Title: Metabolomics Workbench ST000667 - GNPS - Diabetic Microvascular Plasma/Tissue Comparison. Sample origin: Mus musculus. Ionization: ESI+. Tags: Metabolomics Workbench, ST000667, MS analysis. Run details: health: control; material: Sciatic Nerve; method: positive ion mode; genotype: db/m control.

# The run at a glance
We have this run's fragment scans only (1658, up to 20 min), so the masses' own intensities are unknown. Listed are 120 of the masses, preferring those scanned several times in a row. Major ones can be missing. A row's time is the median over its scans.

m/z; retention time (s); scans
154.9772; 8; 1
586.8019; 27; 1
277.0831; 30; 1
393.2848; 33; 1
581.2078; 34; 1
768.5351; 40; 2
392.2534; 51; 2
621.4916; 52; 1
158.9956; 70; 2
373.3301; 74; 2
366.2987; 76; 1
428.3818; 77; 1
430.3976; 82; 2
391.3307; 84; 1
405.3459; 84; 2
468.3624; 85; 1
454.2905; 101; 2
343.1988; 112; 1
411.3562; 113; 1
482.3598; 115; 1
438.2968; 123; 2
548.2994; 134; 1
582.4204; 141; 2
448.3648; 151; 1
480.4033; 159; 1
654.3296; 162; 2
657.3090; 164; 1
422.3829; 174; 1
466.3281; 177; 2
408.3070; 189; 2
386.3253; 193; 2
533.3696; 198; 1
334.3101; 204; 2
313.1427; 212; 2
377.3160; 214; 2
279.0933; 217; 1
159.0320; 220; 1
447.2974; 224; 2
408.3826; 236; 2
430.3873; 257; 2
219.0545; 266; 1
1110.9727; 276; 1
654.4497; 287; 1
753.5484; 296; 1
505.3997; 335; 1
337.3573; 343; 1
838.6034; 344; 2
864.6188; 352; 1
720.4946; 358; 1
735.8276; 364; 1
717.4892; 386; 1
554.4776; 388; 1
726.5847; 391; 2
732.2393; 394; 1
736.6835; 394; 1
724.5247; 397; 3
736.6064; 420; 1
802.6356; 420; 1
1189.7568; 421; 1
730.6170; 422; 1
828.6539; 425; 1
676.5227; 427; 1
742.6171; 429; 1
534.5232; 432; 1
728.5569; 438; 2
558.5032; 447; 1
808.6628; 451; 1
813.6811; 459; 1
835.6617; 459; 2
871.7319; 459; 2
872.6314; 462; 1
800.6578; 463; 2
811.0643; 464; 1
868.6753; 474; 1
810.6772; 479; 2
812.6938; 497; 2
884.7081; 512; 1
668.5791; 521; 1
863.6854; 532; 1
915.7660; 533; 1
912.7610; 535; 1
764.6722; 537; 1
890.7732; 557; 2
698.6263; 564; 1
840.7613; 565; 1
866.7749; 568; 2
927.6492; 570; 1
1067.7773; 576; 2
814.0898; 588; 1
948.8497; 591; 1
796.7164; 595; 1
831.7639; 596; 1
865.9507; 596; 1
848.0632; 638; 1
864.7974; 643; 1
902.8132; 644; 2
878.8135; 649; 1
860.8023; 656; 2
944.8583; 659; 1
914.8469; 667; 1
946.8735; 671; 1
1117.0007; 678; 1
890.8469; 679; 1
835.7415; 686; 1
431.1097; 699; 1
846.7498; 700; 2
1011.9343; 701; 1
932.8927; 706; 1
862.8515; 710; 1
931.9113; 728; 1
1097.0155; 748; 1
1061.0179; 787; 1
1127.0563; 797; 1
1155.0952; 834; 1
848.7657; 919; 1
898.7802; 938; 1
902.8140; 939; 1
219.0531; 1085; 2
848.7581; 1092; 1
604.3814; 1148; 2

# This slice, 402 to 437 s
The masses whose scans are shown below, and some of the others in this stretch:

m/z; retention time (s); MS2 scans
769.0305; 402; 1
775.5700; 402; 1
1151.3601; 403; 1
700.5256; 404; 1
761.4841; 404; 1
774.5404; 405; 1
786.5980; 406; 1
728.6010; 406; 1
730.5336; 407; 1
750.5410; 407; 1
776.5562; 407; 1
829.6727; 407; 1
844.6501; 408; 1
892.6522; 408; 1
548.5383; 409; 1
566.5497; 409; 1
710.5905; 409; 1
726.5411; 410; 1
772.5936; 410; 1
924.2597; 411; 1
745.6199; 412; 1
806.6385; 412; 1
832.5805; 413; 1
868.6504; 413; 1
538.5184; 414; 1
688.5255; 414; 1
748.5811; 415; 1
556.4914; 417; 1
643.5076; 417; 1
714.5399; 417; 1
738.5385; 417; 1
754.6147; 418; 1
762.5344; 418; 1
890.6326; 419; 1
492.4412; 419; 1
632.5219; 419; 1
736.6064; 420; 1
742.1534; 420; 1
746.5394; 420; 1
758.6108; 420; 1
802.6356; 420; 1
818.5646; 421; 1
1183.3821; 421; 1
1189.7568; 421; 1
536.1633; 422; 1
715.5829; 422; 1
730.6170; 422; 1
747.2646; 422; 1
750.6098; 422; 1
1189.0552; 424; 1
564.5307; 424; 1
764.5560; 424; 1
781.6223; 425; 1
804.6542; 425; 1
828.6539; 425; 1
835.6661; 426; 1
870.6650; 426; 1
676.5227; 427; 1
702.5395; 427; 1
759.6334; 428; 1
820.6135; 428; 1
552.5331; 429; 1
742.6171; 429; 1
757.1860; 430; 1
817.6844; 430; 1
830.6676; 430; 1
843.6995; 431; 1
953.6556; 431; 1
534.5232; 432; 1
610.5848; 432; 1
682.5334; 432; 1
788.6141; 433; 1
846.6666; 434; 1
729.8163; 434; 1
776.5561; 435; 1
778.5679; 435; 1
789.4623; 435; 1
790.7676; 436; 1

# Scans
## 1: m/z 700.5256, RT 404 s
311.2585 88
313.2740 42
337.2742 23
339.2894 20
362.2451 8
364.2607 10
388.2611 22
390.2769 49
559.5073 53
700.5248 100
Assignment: C39H75NO7P+; most likely C39H74NO7P as [M+H]+. No structure assigned. Class: Glycerophospholipids.
Annotated peaks:
  311.2585 C19H35O3+
  313.2740 C19H37O3+
  337.2742 C21H37O3+
  339.2894 C21H39O3+
  362.2451 C18H37NO4P+
  364.2607 C18H39NO4P+
  388.2611 C20H39NO4P+
  390.2769 C20H41NO4P+
  559.5073 C37H67O3+ (loss of C2H8NO4P)
  700.5248 C39H75NO7P+ precursor

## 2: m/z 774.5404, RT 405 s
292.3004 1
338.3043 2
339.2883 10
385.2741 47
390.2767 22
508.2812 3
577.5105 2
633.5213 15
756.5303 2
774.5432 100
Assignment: C45H77NO7P+; most likely C45H76NO7P as [M+H]+. No structure assigned. Class: Glycerophospholipids.
Annotated peaks:
  339.2883 C21H39O3+
  385.2741 C25H37O3+
  508.2812 C27H43NO6P+
  756.5303 C45H75NO6P+ (loss of H2O)
  774.5432 C45H77NO7P+ precursor

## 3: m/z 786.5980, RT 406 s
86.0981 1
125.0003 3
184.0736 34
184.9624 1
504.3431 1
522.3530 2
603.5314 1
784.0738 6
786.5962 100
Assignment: phosphatidylcholine; PC 36:2; C44H84NO8P; [M+H]+.
Annotated peaks:
  125.0003 C2H6O4P+
  184.0736 C5H15NO4P+
  522.3530 C26H53NO7P+
  786.5962 C44H85NO8P+ precursor

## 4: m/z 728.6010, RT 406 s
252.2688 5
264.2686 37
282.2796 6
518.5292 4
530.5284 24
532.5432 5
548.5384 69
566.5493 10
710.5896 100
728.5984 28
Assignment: Fragments are those of a hexosylceramide. Mass fits HexCer 18:1;O2/18:0, C42H81NO8, as [M+H]+. Double-bond positions are not determined.
Annotated peaks:
  252.2688 C17H34N+
  264.2686 C18H34N+
  282.2796 C18H36NO+
  518.5292 C35H68NO+
  530.5284 C36H68NO+ (loss of C6H14O7)
  532.5432 C36H70NO+ (loss of C6H12O7)
  548.5384 C36H70NO2+ (loss of C6H12O6)
  566.5493 C36H72NO3+ (loss of C6H10O5)
  710.5896 C42H80NO7+ (loss of H2O)
  728.5984 C42H82NO8+ precursor

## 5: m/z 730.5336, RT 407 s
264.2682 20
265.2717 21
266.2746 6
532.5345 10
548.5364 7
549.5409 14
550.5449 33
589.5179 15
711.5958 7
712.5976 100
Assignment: Ion formula C40H77NO8P+; adduct and structure open. Some main peaks are unassigned, so the spectrum may be mixed.

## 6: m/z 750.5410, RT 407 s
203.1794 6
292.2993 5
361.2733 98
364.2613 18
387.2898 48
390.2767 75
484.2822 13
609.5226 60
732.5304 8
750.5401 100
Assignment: C43H77NO7P+; most likely C43H76NO7P as [M+H]+. No structure assigned. Class: Glycerophospholipids.
Annotated peaks:
  203.1794 C15H23+
  292.2993 C20H38N+
  361.2733 C23H37O3+
  387.2898 C25H39O3+
  484.2822 C25H43NO6P+
  732.5304 C43H75NO6P+ (loss of H2O)
  750.5401 C43H77NO7P+ precursor

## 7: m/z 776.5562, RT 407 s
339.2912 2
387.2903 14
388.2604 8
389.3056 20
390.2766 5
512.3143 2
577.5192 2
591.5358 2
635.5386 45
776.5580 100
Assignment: Ion formula C45H79NO7P+; adduct and structure open. Class: Glycerophospholipids.
Annotated peaks:
  387.2903 C25H39O3+
  388.2604 C20H39NO4P+
  389.3056 C25H41O3+
  591.5358 C38H71O4+ (loss of C7H8NO3P)
  776.5580 C45H79NO7P+ precursor

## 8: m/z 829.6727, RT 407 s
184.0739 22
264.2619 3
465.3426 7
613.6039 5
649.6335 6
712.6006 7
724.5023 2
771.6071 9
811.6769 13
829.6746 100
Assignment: Tentative composition C47H94N2O7P+.
Annotated peaks:
  184.0739 C5H15NO4P+
  465.3426 C23H50N2O5P+
  712.6006 C42H83NO5P+ (loss of C5H11NO2)
  829.6746 C47H94N2O7P+ precursor

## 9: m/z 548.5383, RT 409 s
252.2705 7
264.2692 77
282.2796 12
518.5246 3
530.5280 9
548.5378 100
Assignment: Ion formula C36H70NO2+; adduct and structure open.
Annotated peaks:
  264.2692 C18H34N+
  282.2796 C18H36NO+
  530.5280 C36H68NO+ (loss of H2O)
  548.5378 C36H70NO2+ precursor

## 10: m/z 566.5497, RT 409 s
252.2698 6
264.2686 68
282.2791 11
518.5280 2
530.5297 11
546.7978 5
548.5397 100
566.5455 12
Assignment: Cer 18:1;O2/18:0, C36H71NO3, [M+H]+; ceramide by its class-specific fragments.
Annotated peaks:
  252.2698 C17H34N+
  264.2686 C18H34N+
  282.2791 C18H36NO+
  530.5297 C36H68NO+ (loss of 2 H2O)
  548.5397 C36H70NO2+ (loss of H2O)
  566.5455 C36H72NO3+ precursor

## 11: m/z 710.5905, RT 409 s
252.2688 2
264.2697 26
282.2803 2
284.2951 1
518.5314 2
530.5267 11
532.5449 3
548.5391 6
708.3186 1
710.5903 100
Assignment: Appears at about the same time as scan 4, and together they fit one molecule, C42H81NO8, as [M+H]+ there and [M+H-H2O]+ here. So this ion is probably C42H80NO7+.
Annotated peaks:
  252.2688 C17H34N+
  264.2697 C18H34N+
  282.2803 C18H36NO+
  518.5314 C35H68NO+ (loss of C7H12O6)
  530.5267 C36H68NO+ (loss of C6H12O6)
  532.5449 C36H70NO+ (loss of C6H10O6)
  548.5391 C36H70NO2+ (loss of C6H10O5)
  710.5903 C42H80NO7+ precursor

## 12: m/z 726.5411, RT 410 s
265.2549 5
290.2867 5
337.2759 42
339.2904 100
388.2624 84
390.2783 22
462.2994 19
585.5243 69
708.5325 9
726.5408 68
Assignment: C41H77NO7P+; most likely C41H76NO7P as [M+H]+. No structure assigned. Class: Glycerophospholipids.
Annotated peaks:
  339.2904 C21H39O3+
  462.2994 C23H45NO6P+
  585.5243 C39H69O3+ (loss of C2H8NO4P)
  708.5325 C41H75NO6P+ (loss of H2O)
  726.5408 C41H77NO7P+ precursor

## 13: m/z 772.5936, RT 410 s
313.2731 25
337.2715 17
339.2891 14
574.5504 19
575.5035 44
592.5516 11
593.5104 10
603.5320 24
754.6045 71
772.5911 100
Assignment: MGDG 16:0_18:2, C43H78O10, [M+NH4]+; monogalactosyldiacylglycerol by its class-specific fragments.
Annotated peaks:
  313.2731 C19H37O3+
  339.2891 C21H39O3+
  574.5504 C42H70+•
  575.5035 C37H67O4+ (loss of C6H15NO6)
  593.5104 C37H69O5+ (loss of C6H13NO5)
  603.5320 C39H71O4+ (loss of C4H11NO6)
  772.5911 C43H82NO10+ precursor

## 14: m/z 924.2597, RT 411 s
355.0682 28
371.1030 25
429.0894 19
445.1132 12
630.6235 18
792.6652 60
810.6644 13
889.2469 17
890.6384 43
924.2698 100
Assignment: Likely siloxane background ion. This scan alone may not settle the call.

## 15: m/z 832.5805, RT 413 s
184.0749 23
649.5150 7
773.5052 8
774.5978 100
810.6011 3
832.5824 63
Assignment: Tentative composition C46H84NNaO8P+. Another ion of the same compound would help confirm this.

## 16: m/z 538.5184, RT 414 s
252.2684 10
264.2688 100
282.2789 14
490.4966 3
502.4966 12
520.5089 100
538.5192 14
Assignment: Cer 18:1;O2/16:0, C34H67NO3, [M+H]+; ceramide by its class-specific fragments. Double-bond positions are not determined.
Annotated peaks:
  252.2684 C17H34N+
  264.2688 C18H34N+
  282.2789 C18H36NO+
  502.4966 C34H64NO+ (loss of 2 H2O)
  520.5089 C34H66NO2+ (loss of H2O)
  538.5192 C34H68NO3+ precursor

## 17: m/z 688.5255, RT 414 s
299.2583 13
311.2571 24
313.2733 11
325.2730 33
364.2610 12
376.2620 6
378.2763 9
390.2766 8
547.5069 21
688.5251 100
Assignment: C38H75NO7P+; most likely C38H74NO7P as [M+H]+. No structure assigned. Class: Glycerophospholipids.
Annotated peaks:
  299.2583 C18H35O3+
  311.2571 C19H35O3+
  313.2733 C19H37O3+
  325.2730 C20H37O3+
  364.2610 C18H39NO4P+
  378.2763 C19H41NO4P+
  390.2766 C20H41NO4P+
  547.5069 C36H67O3+ (loss of C2H8NO4P)
  688.5251 C38H75NO7P+ precursor

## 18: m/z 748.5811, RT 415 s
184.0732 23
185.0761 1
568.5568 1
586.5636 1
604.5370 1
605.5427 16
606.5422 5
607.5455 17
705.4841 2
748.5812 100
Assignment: Fragments are those of a phosphatidylcholine. Mass fits PC 33:0, C41H82NO8P, as [M+H]+.
Annotated peaks:
  184.0732 C5H15NO4P+
  606.5422 C38H72NO4+
  748.5812 C41H83NO8P+ precursor

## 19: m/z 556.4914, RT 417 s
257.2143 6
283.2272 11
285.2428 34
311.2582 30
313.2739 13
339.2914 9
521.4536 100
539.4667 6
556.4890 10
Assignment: [M+NH4]+ of DG 30:1, C33H62O5 (rule-based lipid annotation). Only the total of carbons and double bonds is known.
Annotated peaks:
  283.2272 C17H31O3+
  285.2428 C17H33O3+
  311.2582 C19H35O3+
  313.2739 C19H37O3+
  339.2914 C21H39O3+
  521.4536 C33H61O4+ (loss of H2O + NH3)
  539.4667 C33H63O5+ (loss of NH3)
  556.4890 C33H66NO5+ precursor

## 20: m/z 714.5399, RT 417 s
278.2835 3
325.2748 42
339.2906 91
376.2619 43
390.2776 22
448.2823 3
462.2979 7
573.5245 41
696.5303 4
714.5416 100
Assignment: Tentative composition C40H77NO7P+.
Annotated peaks:
  325.2748 C20H37O3+
  339.2906 C21H39O3+
  462.2979 C23H45NO6P+
  573.5245 C38H69O3+ (loss of C2H8NO4P)
  696.5303 C40H75NO6P+ (loss of H2O)
  714.5416 C40H77NO7P+ precursor

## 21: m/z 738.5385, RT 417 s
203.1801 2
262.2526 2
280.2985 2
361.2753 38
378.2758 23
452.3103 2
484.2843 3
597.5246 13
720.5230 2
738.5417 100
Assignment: C42H77NO7P+; most likely C42H76NO7P as [M+H]+. No structure assigned. Class: Glycerophospholipids.
Annotated peaks:
  203.1801 C15H23+
  262.2526 C18H32N+
  280.2985 C19H38N+
  361.2753 C23H37O3+
  378.2758 C19H41NO4P+
  484.2843 C25H43NO6P+
  597.5246 C40H69O3+ (loss of C2H8NO4P)
  738.5417 C42H77NO7P+ precursor

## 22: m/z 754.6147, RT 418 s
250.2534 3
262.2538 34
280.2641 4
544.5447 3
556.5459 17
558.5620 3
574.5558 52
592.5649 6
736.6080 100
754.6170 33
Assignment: Tentatively the lipid HexCer 38:2;O2 (C44H83NO8, [M+H]+).
Annotated peaks:
  262.2538 C18H32N+
  556.5459 C38H70NO+ (loss of C6H14O7)
  574.5558 C38H72NO2+ (loss of C6H12O6)
  592.5649 C38H74NO3+ (loss of C6H10O5)
  736.6080 C44H82NO7+ (loss of H2O)
  754.6170 C44H84NO8+ precursor

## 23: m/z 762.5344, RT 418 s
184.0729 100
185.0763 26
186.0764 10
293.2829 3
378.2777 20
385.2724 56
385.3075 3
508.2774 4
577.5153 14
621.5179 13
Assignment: Tentative composition C44H77NO7P+. Class: Glycerophospholipids.
Annotated peaks:
  184.0729 C5H15NO4P+
  577.5153 C37H69O4+ (loss of C7H8NO3P)

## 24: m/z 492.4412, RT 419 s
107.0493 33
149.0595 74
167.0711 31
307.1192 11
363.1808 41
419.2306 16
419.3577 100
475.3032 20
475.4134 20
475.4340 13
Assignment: Tentative composition C31H58NO3+. This scan alone may not settle the call. Some main peaks are unassigned, so the spectrum may be mixed.

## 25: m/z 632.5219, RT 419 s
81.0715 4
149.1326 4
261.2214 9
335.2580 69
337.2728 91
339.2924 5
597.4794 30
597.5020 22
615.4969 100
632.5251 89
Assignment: C39H70NO5+; most likely C39H66O5 as [M+NH4]+. No structure assigned. Class: Glycerolipids.
Annotated peaks:
  149.1326 C11H17+
  261.2214 C18H29O+
  335.2580 C21H35O3+
  337.2728 C21H37O3+
  615.4969 C39H67O5+ (loss of NH3)
  632.5251 C39H70NO5+ precursor

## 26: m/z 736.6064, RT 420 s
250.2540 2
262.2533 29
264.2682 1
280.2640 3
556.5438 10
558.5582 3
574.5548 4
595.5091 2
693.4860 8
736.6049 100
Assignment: Comes out with scan 22, and together they fit one molecule, C44H83NO8, as [M+H]+ there and [M+H-H2O]+ here. The ion is then C44H82NO7+.
Annotated peaks:
  250.2540 C17H32N+
  262.2533 C18H32N+
  264.2682 C18H34N+
  280.2640 C18H34NO+
  556.5438 C38H70NO+ (loss of C6H12O6)
  558.5582 C38H72NO+ (loss of C6H10O6)
  574.5548 C38H72NO2+ (loss of C6H10O5)
  736.6049 C44H82NO7+ precursor

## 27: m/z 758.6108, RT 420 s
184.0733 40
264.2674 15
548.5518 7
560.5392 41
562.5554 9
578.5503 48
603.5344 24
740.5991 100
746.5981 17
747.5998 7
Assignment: Formula only (level 4): C43H83NO9, [M+H]+.
Annotated peaks:
  264.2674 C18H34N+
  560.5392 C37H70NO2+ (loss of C6H14O7)
  562.5554 C37H72NO2+ (loss of C6H12O7)
  578.5503 C37H72NO3+ (loss of C6H12O6)
  740.5991 C43H82NO8+ (loss of H2O)

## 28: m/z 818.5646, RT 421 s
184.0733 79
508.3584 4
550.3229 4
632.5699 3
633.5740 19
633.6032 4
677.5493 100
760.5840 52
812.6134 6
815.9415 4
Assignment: Ion formula C47H81NO8P+; adduct and structure open. Class: Glycerophospholipids.
Annotated peaks:
  184.0733 C5H15NO4P+
  677.5493 C45H73O4+ (loss of C2H8NO4P)

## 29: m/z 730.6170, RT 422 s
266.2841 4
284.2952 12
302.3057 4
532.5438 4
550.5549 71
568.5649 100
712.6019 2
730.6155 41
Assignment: Likely the lipid HexCer 36:0;O2 (C42H83NO8, [M+H]+).
Annotated peaks:
  284.2952 C18H38NO+
  532.5438 C36H70NO+ (loss of C6H14O7)
  550.5549 C36H72NO2+ (loss of C6H12O6)
  568.5649 C36H74NO3+ (loss of C6H10O5)
  730.6155 C42H84NO8+ precursor

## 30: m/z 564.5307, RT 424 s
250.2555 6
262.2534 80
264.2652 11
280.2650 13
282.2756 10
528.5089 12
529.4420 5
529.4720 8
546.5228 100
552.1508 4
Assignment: Tentatively the lipid Cer 36:2;O2 (C36H69NO3, [M+H]+).
Annotated peaks:
  262.2534 C18H32N+
  280.2650 C18H34NO+
  546.5228 C36H68NO2+ (loss of H2O)

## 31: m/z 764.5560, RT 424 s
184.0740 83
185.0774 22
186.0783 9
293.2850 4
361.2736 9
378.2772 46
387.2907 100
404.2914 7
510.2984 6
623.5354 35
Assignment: Ion formula C44H79NO7P+; adduct and structure open. Class: Glycerophospholipids.
Annotated peaks:
  184.0740 C5H15NO4P+
  293.2850 C20H37O+
  361.2736 C23H37O3+
  387.2907 C25H39O3+
  404.2914 C21H43NO4P+
  510.2984 C27H45NO6P+

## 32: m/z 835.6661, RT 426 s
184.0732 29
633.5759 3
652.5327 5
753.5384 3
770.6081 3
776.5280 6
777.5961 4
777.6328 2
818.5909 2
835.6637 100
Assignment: C49H92N2O6P+; most likely C49H91N2O6P as [M+H]+. No structure assigned. Class: Sphingolipids.
Annotated peaks:
  184.0732 C5H15NO4P+
  652.5327 C38H73N2O4P+•
  770.6081 C47H83N2O4P+•
  835.6637 C49H92N2O6P+ precursor

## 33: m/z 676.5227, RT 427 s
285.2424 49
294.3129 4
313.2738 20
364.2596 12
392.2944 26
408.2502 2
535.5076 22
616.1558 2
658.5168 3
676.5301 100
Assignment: C37H75NO7P+; most likely C37H74NO7P as [M+H]+. No structure assigned. Class: Glycerophospholipids.
Annotated peaks:
  285.2424 C17H33O3+
  313.2738 C19H37O3+
  364.2596 C18H39NO4P+
  392.2944 C20H43NO4P+
  535.5076 C35H67O3+ (loss of C2H8NO4P)
  658.5168 C37H73NO6P+ (loss of H2O)
  676.5301 C37H75NO7P+ precursor

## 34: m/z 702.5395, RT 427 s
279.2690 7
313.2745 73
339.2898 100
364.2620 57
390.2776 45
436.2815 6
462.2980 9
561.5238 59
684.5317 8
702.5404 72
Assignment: C39H77NO7P+; most likely C39H76NO7P as [M+H]+. No structure assigned. Class: Glycerophospholipids.
Annotated peaks:
  279.2690 C19H35O+
  313.2745 C19H37O3+
  339.2898 C21H39O3+
  390.2776 C20H41NO4P+
  436.2815 C21H43NO6P+
  462.2980 C23H45NO6P+
  561.5238 C37H69O3+ (loss of C2H8NO4P)
  684.5317 C39H75NO6P+ (loss of H2O)
  702.5404 C39H77NO7P+ precursor

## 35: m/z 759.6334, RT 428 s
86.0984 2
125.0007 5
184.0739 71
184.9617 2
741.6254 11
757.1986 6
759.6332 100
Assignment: Level 3: SM 38:1;O2 | C43H87N2O6P | [M+H]+.
Annotated peaks:
  125.0007 C2H6O4P+
  184.0739 C5H15NO4P+
  741.6254 C43H86N2O5P+ (loss of H2O)
  759.6332 C43H88N2O6P+ precursor

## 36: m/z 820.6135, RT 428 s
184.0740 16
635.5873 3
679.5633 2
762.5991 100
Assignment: Tentative composition C48H87NO7P+. This scan alone may not settle the call.

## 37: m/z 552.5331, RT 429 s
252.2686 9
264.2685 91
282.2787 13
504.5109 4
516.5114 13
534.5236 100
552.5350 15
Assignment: Lipid: Cer 18:1;O2/17:0 (C35H69NO3, [M+H]+).
Annotated peaks:
  252.2686 C17H34N+
  264.2685 C18H34N+
  282.2787 C18H36NO+
  504.5109 C34H66NO+ (loss of CH4O2)
  516.5114 C35H66NO+ (loss of 2 H2O)
  534.5236 C35H68NO2+ (loss of H2O)
  552.5350 C35H70NO3+ precursor

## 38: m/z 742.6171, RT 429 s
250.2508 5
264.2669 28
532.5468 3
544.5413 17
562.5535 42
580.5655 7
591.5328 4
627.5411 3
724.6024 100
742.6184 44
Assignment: Ion formula C43H84NO8+; adduct and structure open.

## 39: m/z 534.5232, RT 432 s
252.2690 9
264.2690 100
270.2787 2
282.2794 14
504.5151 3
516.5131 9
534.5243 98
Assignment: Appears at about the same time as scan 37, and the two masses fit one molecule, C35H69NO3, as [M+H]+ there and [M+H-H2O]+ here. That would make the ion C35H68NO2+.
Annotated peaks:
  252.2690 C17H34N+
  264.2690 C18H34N+
  282.2794 C18H36NO+
  516.5131 C35H66NO+ (loss of H2O)
  534.5243 C35H68NO2+ precursor

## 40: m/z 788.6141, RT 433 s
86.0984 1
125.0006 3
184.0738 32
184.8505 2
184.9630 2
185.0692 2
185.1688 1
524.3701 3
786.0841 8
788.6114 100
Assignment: Lipid: PC 36:1 (C44H86NO8P, [M+H]+). Sum composition; the individual chains are not resolved.
Annotated peaks:
  125.0006 C2H6O4P+
  184.0738 C5H15NO4P+
  524.3701 C26H55NO7P+
  788.6114 C44H87NO8P+ precursor

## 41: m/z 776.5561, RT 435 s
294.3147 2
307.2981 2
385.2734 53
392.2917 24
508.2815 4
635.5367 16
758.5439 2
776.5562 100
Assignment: Tentatively the lipid PE O-40:7 (C45H78NO7P, [M+H]+).
Annotated peaks:
  307.2981 C21H39O+
  392.2917 C20H43NO4P+
  508.2815 C27H43NO6P+
  758.5439 C45H77NO6P+ (loss of H2O)
  776.5562 C45H79NO7P+ precursor

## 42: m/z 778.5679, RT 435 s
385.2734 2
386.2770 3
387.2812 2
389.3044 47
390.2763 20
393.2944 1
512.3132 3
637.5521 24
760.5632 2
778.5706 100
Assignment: C45H81NO7P+; most likely C45H80NO7P as [M+H]+. No structure assigned.
Annotated peaks:
  389.3044 C25H41O3+
  390.2763 C20H41NO4P+
  512.3132 C27H47NO6P+
  778.5706 C45H81NO7P+ precursor

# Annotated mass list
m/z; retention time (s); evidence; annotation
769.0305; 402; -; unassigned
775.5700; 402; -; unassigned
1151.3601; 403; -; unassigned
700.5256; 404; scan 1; probably C39H74NO7P [M+H]+
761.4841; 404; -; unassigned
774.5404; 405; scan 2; probably C45H76NO7P [M+H]+
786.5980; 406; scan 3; PC 36:2, C44H84NO8P [M+H]+
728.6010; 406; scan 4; HexCer 18:1;O2/18:0, C42H81NO8 [M+H]+
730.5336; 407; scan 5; probably C40H77NO8P+ (the spectrum may be mixed)
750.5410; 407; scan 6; probably C43H76NO7P [M+H]+
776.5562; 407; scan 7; C45H79NO7P+
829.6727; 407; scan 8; tentatively C47H94N2O7P+
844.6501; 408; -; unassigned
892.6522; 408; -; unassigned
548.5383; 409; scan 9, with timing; probably [M+H-H2O]+ of the molecule that gives 566.5497 (Cer 18:1;O2/18:0)
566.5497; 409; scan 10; Cer 18:1;O2/18:0, C36H71NO3 [M+H]+
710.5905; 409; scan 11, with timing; probably [M+H-H2O]+ of the molecule that gives 728.6010 (HexCer 18:1;O2/18:0)
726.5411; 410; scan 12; probably C41H76NO7P [M+H]+
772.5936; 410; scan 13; MGDG 16:0_18:2, C43H78O10 [M+NH4]+
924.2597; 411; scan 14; probably a siloxane background ion
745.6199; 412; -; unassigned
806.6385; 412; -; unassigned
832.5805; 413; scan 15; tentatively C46H84NNaO8P+
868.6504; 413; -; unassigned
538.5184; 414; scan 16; Cer 18:1;O2/16:0, C34H67NO3 [M+H]+
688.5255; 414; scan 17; probably C38H74NO7P [M+H]+
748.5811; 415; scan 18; PC 33:0, C41H82NO8P [M+H]+
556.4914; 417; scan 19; DG 30:1, C33H62O5 [M+NH4]+
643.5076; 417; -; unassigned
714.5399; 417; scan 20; tentatively C40H77NO7P+
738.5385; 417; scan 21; probably C42H76NO7P [M+H]+
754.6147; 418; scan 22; tentatively HexCer 38:2;O2, C44H83NO8 [M+H]+
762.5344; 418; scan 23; tentatively C44H77NO7P+
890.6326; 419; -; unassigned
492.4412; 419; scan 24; tentatively C31H58NO3+ (the spectrum may be mixed)
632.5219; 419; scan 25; probably C39H66O5 [M+NH4]+
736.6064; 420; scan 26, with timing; probably [M+H-H2O]+ of the molecule that gives 754.6147 (tentatively HexCer 38:2;O2)
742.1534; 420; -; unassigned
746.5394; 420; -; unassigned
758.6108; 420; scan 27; probably C43H83NO9 [M+H]+
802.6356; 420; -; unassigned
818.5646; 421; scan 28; C47H81NO8P+
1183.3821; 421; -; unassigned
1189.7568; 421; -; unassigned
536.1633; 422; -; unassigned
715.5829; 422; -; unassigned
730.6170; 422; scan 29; likely HexCer 36:0;O2, C42H83NO8 [M+H]+
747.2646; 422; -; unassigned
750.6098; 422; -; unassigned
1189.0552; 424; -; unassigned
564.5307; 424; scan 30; tentatively Cer 36:2;O2, C36H69NO3 [M+H]+
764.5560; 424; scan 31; C44H79NO7P+
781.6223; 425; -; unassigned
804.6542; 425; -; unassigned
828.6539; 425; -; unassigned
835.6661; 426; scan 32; probably C49H91N2O6P [M+H]+
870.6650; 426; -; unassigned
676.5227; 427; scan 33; probably C37H74NO7P [M+H]+
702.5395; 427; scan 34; probably C39H76NO7P [M+H]+
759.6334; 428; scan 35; SM 38:1;O2, C43H87N2O6P [M+H]+
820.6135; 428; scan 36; tentatively C48H87NO7P+
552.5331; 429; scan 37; Cer 18:1;O2/17:0, C35H69NO3 [M+H]+
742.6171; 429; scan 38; probably C43H84NO8+
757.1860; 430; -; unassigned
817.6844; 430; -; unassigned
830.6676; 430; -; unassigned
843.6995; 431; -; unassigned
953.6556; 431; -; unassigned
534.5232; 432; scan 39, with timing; probably [M+H-H2O]+ of the molecule that gives 552.5331 (Cer 18:1;O2/17:0)
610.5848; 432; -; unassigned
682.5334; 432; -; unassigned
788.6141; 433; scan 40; PC 36:1, C44H86NO8P [M+H]+
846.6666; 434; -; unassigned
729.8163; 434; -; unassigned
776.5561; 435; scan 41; tentatively PE O-40:7, C45H78NO7P [M+H]+
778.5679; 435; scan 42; probably C45H80NO7P [M+H]+
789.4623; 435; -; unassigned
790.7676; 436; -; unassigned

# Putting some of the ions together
- At 406 s, 2 masses probably come from one molecule, HexCer 18:1;O2/18:0 (C42H81NO8): 728.6010 [M+H]+ and 710.5905 [M+H-H2O]+.
- At 409 s, 2 masses probably come from one molecule, Cer 18:1;O2/18:0 (C36H71NO3): 566.5497 [M+H]+ and 548.5383 [M+H-H2O]+.
- At 418 s, 2 masses probably come from one molecule, tentatively HexCer 38:2;O2 (C44H83NO8): 754.6147 [M+H]+ and 736.6064 [M+H-H2O]+.
- At 429 s, 2 masses probably come from one molecule, Cer 18:1;O2/17:0 (C35H69NO3): 552.5331 [M+H]+ and 534.5232 [M+H-H2O]+.